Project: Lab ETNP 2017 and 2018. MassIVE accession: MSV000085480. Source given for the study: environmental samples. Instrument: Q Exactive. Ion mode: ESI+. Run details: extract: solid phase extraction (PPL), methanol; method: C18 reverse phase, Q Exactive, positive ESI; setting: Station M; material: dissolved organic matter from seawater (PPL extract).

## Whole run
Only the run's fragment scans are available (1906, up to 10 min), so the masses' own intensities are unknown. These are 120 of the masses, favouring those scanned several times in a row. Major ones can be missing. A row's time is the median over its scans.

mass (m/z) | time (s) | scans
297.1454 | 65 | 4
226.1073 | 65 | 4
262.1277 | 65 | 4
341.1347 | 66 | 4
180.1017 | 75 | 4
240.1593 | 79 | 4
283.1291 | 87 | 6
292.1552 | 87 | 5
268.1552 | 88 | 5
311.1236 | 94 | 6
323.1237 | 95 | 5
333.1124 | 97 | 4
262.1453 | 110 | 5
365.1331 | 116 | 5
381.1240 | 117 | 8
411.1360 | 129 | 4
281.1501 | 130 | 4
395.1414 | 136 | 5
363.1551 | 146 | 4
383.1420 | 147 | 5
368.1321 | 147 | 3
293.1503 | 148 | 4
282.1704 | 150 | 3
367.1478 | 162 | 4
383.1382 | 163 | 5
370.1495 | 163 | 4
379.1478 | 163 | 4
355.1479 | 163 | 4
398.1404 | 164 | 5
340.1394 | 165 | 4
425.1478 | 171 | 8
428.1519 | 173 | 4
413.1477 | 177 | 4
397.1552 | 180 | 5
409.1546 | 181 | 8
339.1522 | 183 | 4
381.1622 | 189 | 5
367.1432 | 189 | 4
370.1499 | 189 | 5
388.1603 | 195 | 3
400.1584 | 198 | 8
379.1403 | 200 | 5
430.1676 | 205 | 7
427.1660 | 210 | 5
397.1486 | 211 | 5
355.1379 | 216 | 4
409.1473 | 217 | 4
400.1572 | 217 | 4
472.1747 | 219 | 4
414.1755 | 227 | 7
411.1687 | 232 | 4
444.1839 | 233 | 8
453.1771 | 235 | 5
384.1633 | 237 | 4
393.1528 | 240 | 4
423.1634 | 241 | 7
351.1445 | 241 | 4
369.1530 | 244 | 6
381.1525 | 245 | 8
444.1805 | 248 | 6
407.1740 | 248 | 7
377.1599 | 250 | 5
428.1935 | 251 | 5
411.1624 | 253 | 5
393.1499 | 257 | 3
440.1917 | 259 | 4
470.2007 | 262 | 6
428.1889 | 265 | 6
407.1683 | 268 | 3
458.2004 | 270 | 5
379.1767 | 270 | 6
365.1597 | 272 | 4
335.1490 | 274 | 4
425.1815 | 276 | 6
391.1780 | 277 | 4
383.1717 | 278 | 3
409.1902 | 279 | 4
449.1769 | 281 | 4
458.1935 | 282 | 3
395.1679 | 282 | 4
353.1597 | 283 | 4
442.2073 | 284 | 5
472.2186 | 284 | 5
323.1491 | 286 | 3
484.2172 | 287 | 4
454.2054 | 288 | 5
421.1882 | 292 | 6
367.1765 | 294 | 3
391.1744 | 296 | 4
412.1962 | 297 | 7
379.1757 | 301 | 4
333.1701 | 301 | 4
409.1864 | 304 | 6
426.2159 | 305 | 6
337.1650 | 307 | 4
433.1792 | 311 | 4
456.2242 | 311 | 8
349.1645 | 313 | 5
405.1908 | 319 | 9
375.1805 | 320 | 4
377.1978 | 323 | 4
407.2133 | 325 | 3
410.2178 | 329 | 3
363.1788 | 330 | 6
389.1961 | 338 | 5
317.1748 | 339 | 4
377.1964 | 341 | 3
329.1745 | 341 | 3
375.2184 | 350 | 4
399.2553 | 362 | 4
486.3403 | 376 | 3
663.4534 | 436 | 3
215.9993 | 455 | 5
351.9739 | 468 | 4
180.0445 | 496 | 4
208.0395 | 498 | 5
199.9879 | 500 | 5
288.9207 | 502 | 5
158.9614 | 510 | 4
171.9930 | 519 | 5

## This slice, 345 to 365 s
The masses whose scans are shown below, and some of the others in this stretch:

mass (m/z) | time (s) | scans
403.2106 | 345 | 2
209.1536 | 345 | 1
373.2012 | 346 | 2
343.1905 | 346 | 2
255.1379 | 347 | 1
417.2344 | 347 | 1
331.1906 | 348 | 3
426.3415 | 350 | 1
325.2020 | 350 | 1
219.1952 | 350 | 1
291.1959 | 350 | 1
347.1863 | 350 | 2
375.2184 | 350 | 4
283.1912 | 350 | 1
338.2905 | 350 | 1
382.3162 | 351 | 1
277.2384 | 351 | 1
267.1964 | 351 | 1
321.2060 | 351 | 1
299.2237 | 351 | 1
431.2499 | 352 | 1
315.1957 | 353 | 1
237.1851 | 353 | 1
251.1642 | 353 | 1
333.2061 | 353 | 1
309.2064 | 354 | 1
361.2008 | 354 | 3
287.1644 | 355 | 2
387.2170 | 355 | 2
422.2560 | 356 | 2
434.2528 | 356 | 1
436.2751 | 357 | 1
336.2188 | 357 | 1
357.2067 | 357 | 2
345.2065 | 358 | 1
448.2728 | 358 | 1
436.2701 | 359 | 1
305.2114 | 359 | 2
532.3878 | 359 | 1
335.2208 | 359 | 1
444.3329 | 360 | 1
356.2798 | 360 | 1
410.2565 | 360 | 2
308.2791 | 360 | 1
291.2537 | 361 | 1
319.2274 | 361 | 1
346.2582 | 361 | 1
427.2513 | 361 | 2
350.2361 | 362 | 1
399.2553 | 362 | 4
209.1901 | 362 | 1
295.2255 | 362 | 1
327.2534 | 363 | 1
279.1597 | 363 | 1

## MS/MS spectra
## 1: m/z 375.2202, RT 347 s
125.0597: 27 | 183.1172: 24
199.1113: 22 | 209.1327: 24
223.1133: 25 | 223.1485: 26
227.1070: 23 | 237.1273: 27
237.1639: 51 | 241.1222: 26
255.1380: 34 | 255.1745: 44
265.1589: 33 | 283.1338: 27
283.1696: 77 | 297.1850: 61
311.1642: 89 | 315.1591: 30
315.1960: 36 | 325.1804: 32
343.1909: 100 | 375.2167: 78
Low-mass fragments fit 125.0597 C7H9O2+. No confident formula. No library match.

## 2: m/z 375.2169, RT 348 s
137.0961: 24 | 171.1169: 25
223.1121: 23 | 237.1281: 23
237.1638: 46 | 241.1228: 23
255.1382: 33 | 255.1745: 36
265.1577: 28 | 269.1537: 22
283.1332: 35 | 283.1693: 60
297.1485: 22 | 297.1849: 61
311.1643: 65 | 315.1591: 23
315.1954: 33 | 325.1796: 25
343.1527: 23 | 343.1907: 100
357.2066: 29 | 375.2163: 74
Composition C22H31O5+; not identified further. (p = 1.00).
Peak assignments:
  375.2163: precursor
  357.2066: C22H29O4+
  343.1907: C21H27O4+
  325.1796: C21H25O3+
  315.1954: C20H27O3+
  315.1591: C19H23O4+
  311.1643: C20H23O3+
  297.1849: C20H25O2+
  297.1485: C19H21O3+
  283.1693: C19H23O2+
  269.1537: C18H21O2+
  265.1577: C19H21O+
  255.1745: C18H23O+
  255.1382: C17H19O2+
  241.1228: C16H17O2+
  237.1638: C18H21+
  171.1169: C13H15+
  137.0961: C9H13O+

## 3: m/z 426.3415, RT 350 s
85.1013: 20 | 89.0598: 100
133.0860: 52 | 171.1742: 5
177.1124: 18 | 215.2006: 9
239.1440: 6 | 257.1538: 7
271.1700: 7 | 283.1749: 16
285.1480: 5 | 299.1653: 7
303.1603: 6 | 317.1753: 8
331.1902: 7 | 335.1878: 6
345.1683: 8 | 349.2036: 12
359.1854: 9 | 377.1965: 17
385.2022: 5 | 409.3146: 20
Likely formula C21H44O7 ([M+NH4]+, ion C21H48NO7+). (p = 0.98).
Structure candidates for C21H44O7 [M+NH4]+, most likely first:
  CCCCCCCCCOCCOCCOCCOCCOCCOCCO 0.27
  none of these 0.73
Peak assignments:
  409.3146: C21H45O7+
  283.1749: C12H27O7+
  215.2006: C13H27O2+
  177.1124: C8H17O4+
  171.1742: C11H23O+
  133.0860: C6H13O3+
  89.0598: C4H9O2+
  85.1013: C6H13+

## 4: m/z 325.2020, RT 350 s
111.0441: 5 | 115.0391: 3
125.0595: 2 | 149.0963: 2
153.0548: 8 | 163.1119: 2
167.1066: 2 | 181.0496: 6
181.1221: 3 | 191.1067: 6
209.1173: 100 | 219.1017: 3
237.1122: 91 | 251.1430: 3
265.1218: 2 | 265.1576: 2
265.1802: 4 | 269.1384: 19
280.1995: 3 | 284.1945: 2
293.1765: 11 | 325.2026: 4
Likely formula C18H28O5 ([M+H]+, ion C18H29O5+). (p = 0.83).
Peak assignments:
  325.2026: precursor
  269.1384: C14H21O5+
  265.1802: C16H25O3+
  237.1122: C13H17O4+
  209.1173: C12H17O3+
  191.1067: C12H15O2+
  181.0496: C9H9O4+
  153.0548: C8H9O3+
  111.0441: C6H7O2+

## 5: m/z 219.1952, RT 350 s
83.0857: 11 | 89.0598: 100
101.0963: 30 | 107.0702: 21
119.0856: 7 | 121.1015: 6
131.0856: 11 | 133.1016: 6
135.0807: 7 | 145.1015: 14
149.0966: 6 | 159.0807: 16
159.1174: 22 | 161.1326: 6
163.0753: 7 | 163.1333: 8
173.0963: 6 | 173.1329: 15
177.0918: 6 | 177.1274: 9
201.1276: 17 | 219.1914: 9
Tentatively 1-[2-(2-butoxyethoxy)ethoxy]butane, CCCCOCCOCCOCCCC or a related isomer (C12H26O3, [M+H]+). (p = 0.50). Likely class: Organooxygen compounds.
Peak assignments:
  163.1333: C8H19O3+
  121.1015: C9H13+
  107.0702: C4H11O3+
  101.0963: C6H13O+
  83.0857: C6H11+

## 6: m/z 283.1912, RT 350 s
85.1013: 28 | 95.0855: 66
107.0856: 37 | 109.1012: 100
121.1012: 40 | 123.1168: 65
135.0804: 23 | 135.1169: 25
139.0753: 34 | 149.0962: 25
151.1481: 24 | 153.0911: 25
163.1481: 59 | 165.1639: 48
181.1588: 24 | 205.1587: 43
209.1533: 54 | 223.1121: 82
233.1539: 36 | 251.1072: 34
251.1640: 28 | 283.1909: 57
Likely formula C16H26O4 ([M+H]+, ion C16H27O4+). (p = 0.86).
Peak assignments:
  283.1909: precursor
  251.1640: C15H23O3+
  233.1539: C15H21O2+
  209.1533: C13H21O2+
  205.1587: C14H21O+
  181.1588: C12H21O+
  165.1639: C12H21+
  163.1481: C12H19+
  153.0911: C9H13O2+
  151.1481: C11H19+
  149.0962: C10H13O+
  139.0753: C8H11O2+
  135.1169: C10H15+
  135.0804: C9H11O+
  123.1168: C9H15+
  121.1012: C9H13+
  109.1012: C8H13+
  107.0856: C8H11+
  95.0855: C7H11+
  85.1013: C6H13+

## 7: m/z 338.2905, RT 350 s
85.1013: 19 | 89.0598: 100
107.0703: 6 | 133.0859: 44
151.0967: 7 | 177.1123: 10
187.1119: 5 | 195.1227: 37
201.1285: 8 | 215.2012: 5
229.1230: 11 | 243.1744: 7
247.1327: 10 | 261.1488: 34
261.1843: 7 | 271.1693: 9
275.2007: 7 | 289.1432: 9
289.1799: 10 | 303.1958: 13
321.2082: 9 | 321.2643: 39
Tentatively 2-[2-[2-(2-nonoxyethoxy)ethoxy]ethoxy]ethanol, CCCCCCCCCOCCOCCOCCOCCO or a related isomer (C17H36O5, [M+NH4]+). (p = 0.51). Likely class: Organooxygen compounds.
Structure candidates for C17H36O5 [M+NH4]+, most likely first:
  2-[2-[2-(2-nonoxyethoxy)ethoxy]ethoxy]ethanol, CCCCCCCCCOCCOCCOCCOCCO 0.34
  none of these 0.66
Peak assignments:
  321.2643: C17H37O5+
  195.1227: C8H19O5+
  151.0967: C6H15O4+
  107.0703: C4H11O3+
  85.1013: C6H13+

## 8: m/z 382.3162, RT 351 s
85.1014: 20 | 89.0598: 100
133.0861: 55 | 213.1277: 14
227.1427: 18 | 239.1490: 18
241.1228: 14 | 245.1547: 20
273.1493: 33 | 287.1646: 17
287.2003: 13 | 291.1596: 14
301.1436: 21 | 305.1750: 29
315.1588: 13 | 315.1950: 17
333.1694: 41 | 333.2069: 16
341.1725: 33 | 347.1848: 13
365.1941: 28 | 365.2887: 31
Likely formula C19H40O6 ([M+NH4]+, ion C19H44NO6+). Much of the strong signal is not assigned to this ion.

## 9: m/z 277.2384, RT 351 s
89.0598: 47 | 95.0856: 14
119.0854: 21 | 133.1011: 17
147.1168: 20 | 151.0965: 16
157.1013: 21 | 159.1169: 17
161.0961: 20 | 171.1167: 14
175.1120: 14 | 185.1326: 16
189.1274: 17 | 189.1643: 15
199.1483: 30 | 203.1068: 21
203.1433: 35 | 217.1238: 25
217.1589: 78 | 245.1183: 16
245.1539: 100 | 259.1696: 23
Composition C15H33O4+; not identified further. This scan alone may not settle the call. Much of the strong signal is not assigned to this ion.

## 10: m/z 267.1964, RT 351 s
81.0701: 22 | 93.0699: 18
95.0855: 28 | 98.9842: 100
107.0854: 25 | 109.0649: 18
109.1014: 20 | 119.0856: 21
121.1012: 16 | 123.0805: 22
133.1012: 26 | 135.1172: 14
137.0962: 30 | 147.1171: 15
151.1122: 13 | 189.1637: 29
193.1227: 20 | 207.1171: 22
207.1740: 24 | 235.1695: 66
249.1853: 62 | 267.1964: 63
Composition C16H27O3+; not identified further. (p = 0.99).
Peak assignments:
  267.1964: precursor
  249.1853: C16H25O2+
  235.1695: C15H23O2+
  207.1740: C14H23O+
  193.1227: C12H17O2+
  189.1637: C14H21+
  151.1122: C10H15O+
  147.1171: C11H15+
  137.0962: C9H13O+
  135.1172: C10H15+
  133.1012: C10H13+
  123.0805: C8H11O+
  121.1012: C9H13+
  119.0856: C9H11+
  109.1014: C8H13+
  109.0649: C7H9O+
  107.0854: C8H11+
  95.0855: C7H11+
  93.0699: C7H9+
  81.0701: C6H9+

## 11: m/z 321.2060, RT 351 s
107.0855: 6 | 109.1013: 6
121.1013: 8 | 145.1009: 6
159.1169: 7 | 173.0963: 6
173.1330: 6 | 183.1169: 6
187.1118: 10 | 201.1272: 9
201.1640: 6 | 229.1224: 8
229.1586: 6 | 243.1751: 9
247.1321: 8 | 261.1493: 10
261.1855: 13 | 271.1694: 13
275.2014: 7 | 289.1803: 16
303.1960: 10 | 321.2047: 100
Composition C19H29O4+; not identified further. (p = 1.00).
Peak assignments:
  321.2047: precursor
  303.1960: C19H27O3+
  289.1803: C18H25O3+
  275.2014: C18H27O2+
  271.1694: C18H23O2+
  261.1855: C17H25O2+
  261.1493: C16H21O3+
  247.1321: C15H19O3+
  243.1751: C17H23O+
  229.1586: C16H21O+
  201.1640: C15H21+
  201.1272: C14H17O+
  187.1118: C13H15O+
  173.1330: C13H17+
  173.0963: C12H13O+
  159.1169: C12H15+
  145.1009: C11H13+
  121.1013: C9H13+
  109.1013: C8H13+
  107.0855: C8H11+

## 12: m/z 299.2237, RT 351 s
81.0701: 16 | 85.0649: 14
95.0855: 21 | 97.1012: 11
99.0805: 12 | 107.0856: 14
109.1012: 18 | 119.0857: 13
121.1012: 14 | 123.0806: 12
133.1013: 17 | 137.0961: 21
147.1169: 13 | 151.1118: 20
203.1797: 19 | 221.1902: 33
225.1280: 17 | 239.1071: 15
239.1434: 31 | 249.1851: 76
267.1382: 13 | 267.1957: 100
Likely formula C17H30O4 ([M+H]+, ion C17H31O4+). (p = 0.95).
Peak assignments:
  267.1957: C16H27O3+
  249.1851: C16H25O2+
  221.1902: C15H25O+
  203.1797: C15H23+
  151.1118: C10H15O+
  147.1169: C11H15+
  137.0961: C9H13O+
  133.1013: C10H13+
  123.0806: C8H11O+
  121.1012: C9H13+
  119.0857: C9H11+
  109.1012: C8H13+
  107.0856: C8H11+
  99.0805: C6H11O+
  97.1012: C7H13+
  95.0855: C7H11+
  85.0649: C5H9O+
  81.0701: C6H9+

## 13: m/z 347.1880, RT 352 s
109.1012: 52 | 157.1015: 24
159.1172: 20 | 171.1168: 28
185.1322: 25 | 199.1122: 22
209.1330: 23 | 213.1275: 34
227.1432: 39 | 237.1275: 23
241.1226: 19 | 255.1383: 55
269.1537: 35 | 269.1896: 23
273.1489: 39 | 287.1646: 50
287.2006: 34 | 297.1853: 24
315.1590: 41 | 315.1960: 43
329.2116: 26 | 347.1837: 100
Low-mass fragments fit 171.1168 C13H15+, 159.1172 C12H15+, 157.1015 C12H13+, 109.1012 C8H13+. No confident formula. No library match.

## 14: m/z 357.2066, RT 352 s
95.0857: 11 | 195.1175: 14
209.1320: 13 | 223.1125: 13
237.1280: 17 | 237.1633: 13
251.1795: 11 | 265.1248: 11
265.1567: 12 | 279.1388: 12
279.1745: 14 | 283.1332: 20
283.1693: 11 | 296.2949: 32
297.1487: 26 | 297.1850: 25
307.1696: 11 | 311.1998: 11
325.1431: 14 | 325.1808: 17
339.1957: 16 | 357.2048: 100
Composition C22H29O4+; not identified further. (p = 1.00).
Peak assignments:
  357.2048: precursor
  339.1957: C22H27O3+
  325.1808: C21H25O3+
  311.1998: C21H27O2+
  307.1696: C21H23O2+
  297.1850: C20H25O2+
  297.1487: C19H21O3+
  283.1693: C19H23O2+
  283.1332: C18H19O3+
  279.1745: C20H23O+
  279.1388: C19H19O2+
  251.1795: C19H23+
  237.1633: C18H21+
  237.1280: C17H17O+
  223.1125: C16H15O+
  209.1320: C16H17+
  195.1175: C15H15+
  95.0857: C7H11+

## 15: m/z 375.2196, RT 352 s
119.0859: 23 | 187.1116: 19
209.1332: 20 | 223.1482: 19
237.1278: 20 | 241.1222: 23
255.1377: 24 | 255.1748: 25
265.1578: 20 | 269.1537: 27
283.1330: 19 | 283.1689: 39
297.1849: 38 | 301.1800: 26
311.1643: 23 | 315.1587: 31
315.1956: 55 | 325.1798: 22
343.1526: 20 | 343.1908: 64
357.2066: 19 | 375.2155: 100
Low-mass fragments fit 119.0859 C9H11+. No confident formula. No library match.

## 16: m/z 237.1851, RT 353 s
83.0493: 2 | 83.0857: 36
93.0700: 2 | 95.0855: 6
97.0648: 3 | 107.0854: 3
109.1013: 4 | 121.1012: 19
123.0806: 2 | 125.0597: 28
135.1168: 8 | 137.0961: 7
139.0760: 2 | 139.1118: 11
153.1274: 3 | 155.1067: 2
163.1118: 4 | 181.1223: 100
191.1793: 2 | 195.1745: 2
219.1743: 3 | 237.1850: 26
Likely formula C15H24O2 ([M+H]+, ion C15H25O2+). (p = 0.98). Likely class: Prenol lipids.
Structure candidates for C15H24O2 [M+H]+, most likely first:
  BHT-OH, CC1(O)C=C(C(C)(C)C)C(=O)C(C(C)(C)C)=C1 0.10
  none of these 0.90
Peak assignments:
  237.1850: precursor
  181.1223: C11H17O2+
  163.1118: C11H15O+
  139.1118: C9H15O+
  137.0961: C9H13O+
  135.1168: C10H15+
  125.0597: C7H9O2+
  121.1012: C9H13+
  109.1013: C8H13+
  95.0855: C7H11+
  83.0857: C6H11+

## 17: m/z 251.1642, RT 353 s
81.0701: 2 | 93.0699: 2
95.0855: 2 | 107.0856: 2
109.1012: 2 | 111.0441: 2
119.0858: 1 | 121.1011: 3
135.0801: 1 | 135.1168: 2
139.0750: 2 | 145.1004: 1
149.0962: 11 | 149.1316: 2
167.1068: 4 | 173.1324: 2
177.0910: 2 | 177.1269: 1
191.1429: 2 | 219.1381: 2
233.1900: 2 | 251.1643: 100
Composition C15H23O3+; not identified further. (p = 0.99).
Peak assignments:
  251.1643: precursor
  219.1381: C14H19O2+
  191.1429: C13H19O+
  177.1269: C12H17O+
  177.0910: C11H13O2+
  173.1324: C13H17+
  167.1068: C10H15O2+
  149.1316: C11H17+
  149.0962: C10H13O+
  145.1004: C11H13+
  139.0750: C8H11O2+
  135.1168: C10H15+
  135.0801: C9H11O+
  121.1011: C9H13+
  119.0858: C9H11+
  111.0441: C6H7O2+
  109.1012: C8H13+
  107.0856: C8H11+
  95.0855: C7H11+
  93.0699: C7H9+
  81.0701: C6H9+

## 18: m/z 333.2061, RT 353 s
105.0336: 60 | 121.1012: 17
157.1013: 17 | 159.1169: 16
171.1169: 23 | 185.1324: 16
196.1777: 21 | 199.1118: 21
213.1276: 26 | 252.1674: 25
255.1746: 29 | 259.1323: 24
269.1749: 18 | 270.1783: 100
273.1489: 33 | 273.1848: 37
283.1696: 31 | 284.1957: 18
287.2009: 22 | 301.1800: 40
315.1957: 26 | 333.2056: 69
Composition C20H29O4+; not identified further. (p = 1.00).
Peak assignments:
  333.2056: precursor
  315.1957: C20H27O3+
  301.1800: C19H25O3+
  287.2009: C19H27O2+
  283.1696: C19H23O2+
  273.1848: C18H25O2+
  273.1489: C17H21O3+
  269.1749: C15H25O4+
  259.1323: C16H19O3+
  255.1746: C18H23O+
  213.1276: C15H17O+
  199.1118: C14H15O+
  185.1324: C14H17+
  171.1169: C13H15+
  159.1169: C12H15+
  157.1013: C12H13+
  121.1012: C9H13+
  105.0336: C7H5O+

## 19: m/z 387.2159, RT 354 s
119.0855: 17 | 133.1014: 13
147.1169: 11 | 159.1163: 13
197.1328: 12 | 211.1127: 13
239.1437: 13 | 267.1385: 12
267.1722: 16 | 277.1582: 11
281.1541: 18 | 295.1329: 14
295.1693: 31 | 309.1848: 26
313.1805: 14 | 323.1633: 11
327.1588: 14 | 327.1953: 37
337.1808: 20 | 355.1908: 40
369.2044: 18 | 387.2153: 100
Composition C23H31O5+; not identified further. (p = 1.00).
Peak assignments:
  387.2153: precursor
  369.2044: C23H29O4+
  355.1908: C22H27O4+
  337.1808: C22H25O3+
  327.1953: C21H27O3+
  327.1588: C20H23O4+
  323.1633: C21H23O3+
  313.1805: C20H25O3+
  309.1848: C21H25O2+
  295.1693: C20H23O2+
  281.1541: C19H21O2+
  277.1582: C20H21O+
  267.1385: C18H19O2+
  239.1437: C17H19O+
  211.1127: C15H15O+
  197.1328: C15H17+
  159.1163: C12H15+
  147.1169: C11H15+
  133.1014: C10H13+
  119.0855: C9H11+

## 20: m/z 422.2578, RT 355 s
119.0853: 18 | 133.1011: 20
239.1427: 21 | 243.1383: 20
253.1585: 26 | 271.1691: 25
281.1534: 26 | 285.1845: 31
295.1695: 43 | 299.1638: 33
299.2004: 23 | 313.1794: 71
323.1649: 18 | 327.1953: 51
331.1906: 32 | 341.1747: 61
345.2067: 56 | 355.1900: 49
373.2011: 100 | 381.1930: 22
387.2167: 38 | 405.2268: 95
Low-mass fragments fit 133.1011 C10H13+, 119.0853 C9H11+. No confident formula. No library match.

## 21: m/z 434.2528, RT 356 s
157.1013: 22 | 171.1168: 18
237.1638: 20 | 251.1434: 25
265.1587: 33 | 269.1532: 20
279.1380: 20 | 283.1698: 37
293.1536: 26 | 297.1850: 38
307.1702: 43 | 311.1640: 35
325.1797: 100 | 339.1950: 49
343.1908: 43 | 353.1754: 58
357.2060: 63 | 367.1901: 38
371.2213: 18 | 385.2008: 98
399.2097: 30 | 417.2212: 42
Tentative composition C24H36NO6+. (p = 0.79).
Structure candidates for C24H32O6 [M+NH4]+, most likely first:
  COC(=O)C1CC2=CC(=O)CCC2(C)C2C(O)CC3(C)C(CCC34CCC(=O)O4)C12 0.20
  none of these 0.80
Peak assignments:
  385.2008: C23H29O5+
  371.2213: C23H31O4+
  367.1901: C23H27O4+
  357.2060: C22H29O4+
  353.1754: C22H25O4+
  343.1908: C21H27O4+
  339.1950: C22H27O3+
  325.1797: C21H25O3+
  307.1702: C21H23O2+
  297.1850: C20H25O2+
  283.1698: C19H23O2+
  269.1532: C18H21O2+
  237.1638: C18H21+
  171.1168: C13H15+
  157.1013: C12H13+

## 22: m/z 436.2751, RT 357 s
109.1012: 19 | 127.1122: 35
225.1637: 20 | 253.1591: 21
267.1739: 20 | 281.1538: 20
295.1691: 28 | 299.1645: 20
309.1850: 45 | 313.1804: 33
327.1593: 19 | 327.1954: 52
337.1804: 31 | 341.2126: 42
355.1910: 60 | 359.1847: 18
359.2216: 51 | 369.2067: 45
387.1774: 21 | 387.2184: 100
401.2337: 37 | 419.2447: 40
Low-mass fragments fit 127.1122 C8H15O+, 109.1012 C8H13+. No confident formula. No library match.

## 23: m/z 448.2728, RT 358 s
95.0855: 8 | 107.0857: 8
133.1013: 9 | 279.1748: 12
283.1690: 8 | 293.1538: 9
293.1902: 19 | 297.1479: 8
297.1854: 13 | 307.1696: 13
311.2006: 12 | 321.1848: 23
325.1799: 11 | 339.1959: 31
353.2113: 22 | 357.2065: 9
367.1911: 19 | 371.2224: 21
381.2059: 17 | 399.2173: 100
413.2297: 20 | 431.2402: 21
Low-mass fragments fit 133.1013 C10H13+, 107.0857 C8H11+, 95.0855 C7H11+. No confident formula. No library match.

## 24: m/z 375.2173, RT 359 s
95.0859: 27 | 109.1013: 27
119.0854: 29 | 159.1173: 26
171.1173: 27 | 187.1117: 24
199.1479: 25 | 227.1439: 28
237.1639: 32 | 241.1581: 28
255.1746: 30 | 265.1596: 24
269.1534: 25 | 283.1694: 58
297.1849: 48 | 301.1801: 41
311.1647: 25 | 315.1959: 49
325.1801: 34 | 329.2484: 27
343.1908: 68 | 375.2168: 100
Composition C22H31O5+; not identified further. (p = 1.00).
Peak assignments:
  375.2168: precursor
  343.1908: C21H27O4+
  325.1801: C21H25O3+
  315.1959: C20H27O3+
  311.1647: C20H23O3+
  301.1801: C19H25O3+
  297.1849: C20H25O2+
  283.1694: C19H23O2+
  269.1534: C18H21O2+
  265.1596: C19H21O+
  255.1746: C18H23O+
  241.1581: C17H21O+
  237.1639: C18H21+
  227.1439: C16H19O+
  199.1479: C15H19+
  187.1117: C13H15O+
  171.1173: C13H15+
  159.1173: C12H15+
  119.0854: C9H11+
  109.1013: C8H13+
  95.0859: C7H11+

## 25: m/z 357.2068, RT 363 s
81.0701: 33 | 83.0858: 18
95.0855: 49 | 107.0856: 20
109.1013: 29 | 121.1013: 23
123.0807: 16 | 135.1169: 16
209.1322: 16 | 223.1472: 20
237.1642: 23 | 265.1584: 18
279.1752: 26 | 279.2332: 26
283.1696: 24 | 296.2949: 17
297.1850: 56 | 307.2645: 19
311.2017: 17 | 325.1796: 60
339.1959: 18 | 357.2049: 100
Composition C22H29O4+; not identified further. (p = 0.98).
Peak assignments:
  357.2049: precursor
  339.1959: C22H27O3+
  325.1796: C21H25O3+
  311.2017: C21H27O2+
  297.1850: C20H25O2+
  283.1696: C19H23O2+
  279.1752: C20H23O+
  265.1584: C19H21O+
  237.1642: C18H21+
  223.1472: C17H19+
  209.1322: C16H17+
  135.1169: C10H15+
  123.0807: C8H11O+
  121.1013: C9H13+
  109.1013: C8H13+
  107.0856: C8H11+
  95.0855: C7H11+
  83.0858: C6H11+
  81.0701: C6H9+

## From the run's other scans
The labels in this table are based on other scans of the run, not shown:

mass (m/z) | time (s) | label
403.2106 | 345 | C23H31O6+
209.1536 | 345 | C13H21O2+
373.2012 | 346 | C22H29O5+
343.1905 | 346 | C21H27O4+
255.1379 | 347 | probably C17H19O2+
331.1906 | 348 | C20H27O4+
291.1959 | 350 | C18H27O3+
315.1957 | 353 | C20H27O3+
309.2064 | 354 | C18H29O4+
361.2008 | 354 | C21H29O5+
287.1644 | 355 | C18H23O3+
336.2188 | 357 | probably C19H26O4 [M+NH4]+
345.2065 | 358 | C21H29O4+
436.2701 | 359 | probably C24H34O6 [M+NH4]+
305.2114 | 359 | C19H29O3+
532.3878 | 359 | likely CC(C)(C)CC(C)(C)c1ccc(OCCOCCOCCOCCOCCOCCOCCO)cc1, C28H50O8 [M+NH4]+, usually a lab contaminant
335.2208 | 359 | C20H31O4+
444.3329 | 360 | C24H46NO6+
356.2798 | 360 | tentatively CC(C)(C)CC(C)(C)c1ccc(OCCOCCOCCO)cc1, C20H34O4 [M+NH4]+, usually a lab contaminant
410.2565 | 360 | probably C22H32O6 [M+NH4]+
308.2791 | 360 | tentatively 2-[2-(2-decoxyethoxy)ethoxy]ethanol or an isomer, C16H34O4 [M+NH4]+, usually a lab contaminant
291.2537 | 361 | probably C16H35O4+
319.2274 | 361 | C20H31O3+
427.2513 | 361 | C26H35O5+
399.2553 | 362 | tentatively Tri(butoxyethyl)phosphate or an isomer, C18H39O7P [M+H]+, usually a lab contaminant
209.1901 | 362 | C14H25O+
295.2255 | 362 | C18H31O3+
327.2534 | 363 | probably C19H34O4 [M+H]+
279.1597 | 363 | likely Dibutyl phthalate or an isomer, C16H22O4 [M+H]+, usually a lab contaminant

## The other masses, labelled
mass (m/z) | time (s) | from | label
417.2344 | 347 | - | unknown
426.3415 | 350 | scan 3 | probably C21H44O7 [M+NH4]+
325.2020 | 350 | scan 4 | probably C18H28O5 [M+H]+
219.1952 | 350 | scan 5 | tentatively 1-[2-(2-butoxyethoxy)ethoxy]butane or an isomer, C12H26O3 [M+H]+, usually a lab contaminant
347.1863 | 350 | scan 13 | unknown
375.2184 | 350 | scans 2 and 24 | C22H31O5+
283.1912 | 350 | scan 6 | probably C16H26O4 [M+H]+
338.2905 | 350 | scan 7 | tentatively 2-[2-[2-(2-nonoxyethoxy)ethoxy]ethoxy]ethanol or an isomer, C17H36O5 [M+NH4]+, usually a lab contaminant
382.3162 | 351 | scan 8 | probably C19H40O6 [M+NH4]+ (the spectrum may be mixed)
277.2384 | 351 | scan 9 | probably C15H33O4+ (the spectrum may be mixed)
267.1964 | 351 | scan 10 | C16H27O3+
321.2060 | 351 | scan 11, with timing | C19H29O4+, though it may just be [M+Na]+ of the molecule that gives 299.2237 (C17H30O4)
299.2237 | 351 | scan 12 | probably C17H30O4 [M+H]+
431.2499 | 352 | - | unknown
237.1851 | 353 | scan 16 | probably C15H24O2 [M+H]+
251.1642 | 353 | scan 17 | C15H23O3+
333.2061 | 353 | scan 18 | C20H29O4+
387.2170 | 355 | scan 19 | C23H31O5+
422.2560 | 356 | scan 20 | unknown
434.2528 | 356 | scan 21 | tentatively C24H36NO6+
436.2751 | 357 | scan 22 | unknown
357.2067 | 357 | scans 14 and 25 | C22H29O4+
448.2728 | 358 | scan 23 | unknown
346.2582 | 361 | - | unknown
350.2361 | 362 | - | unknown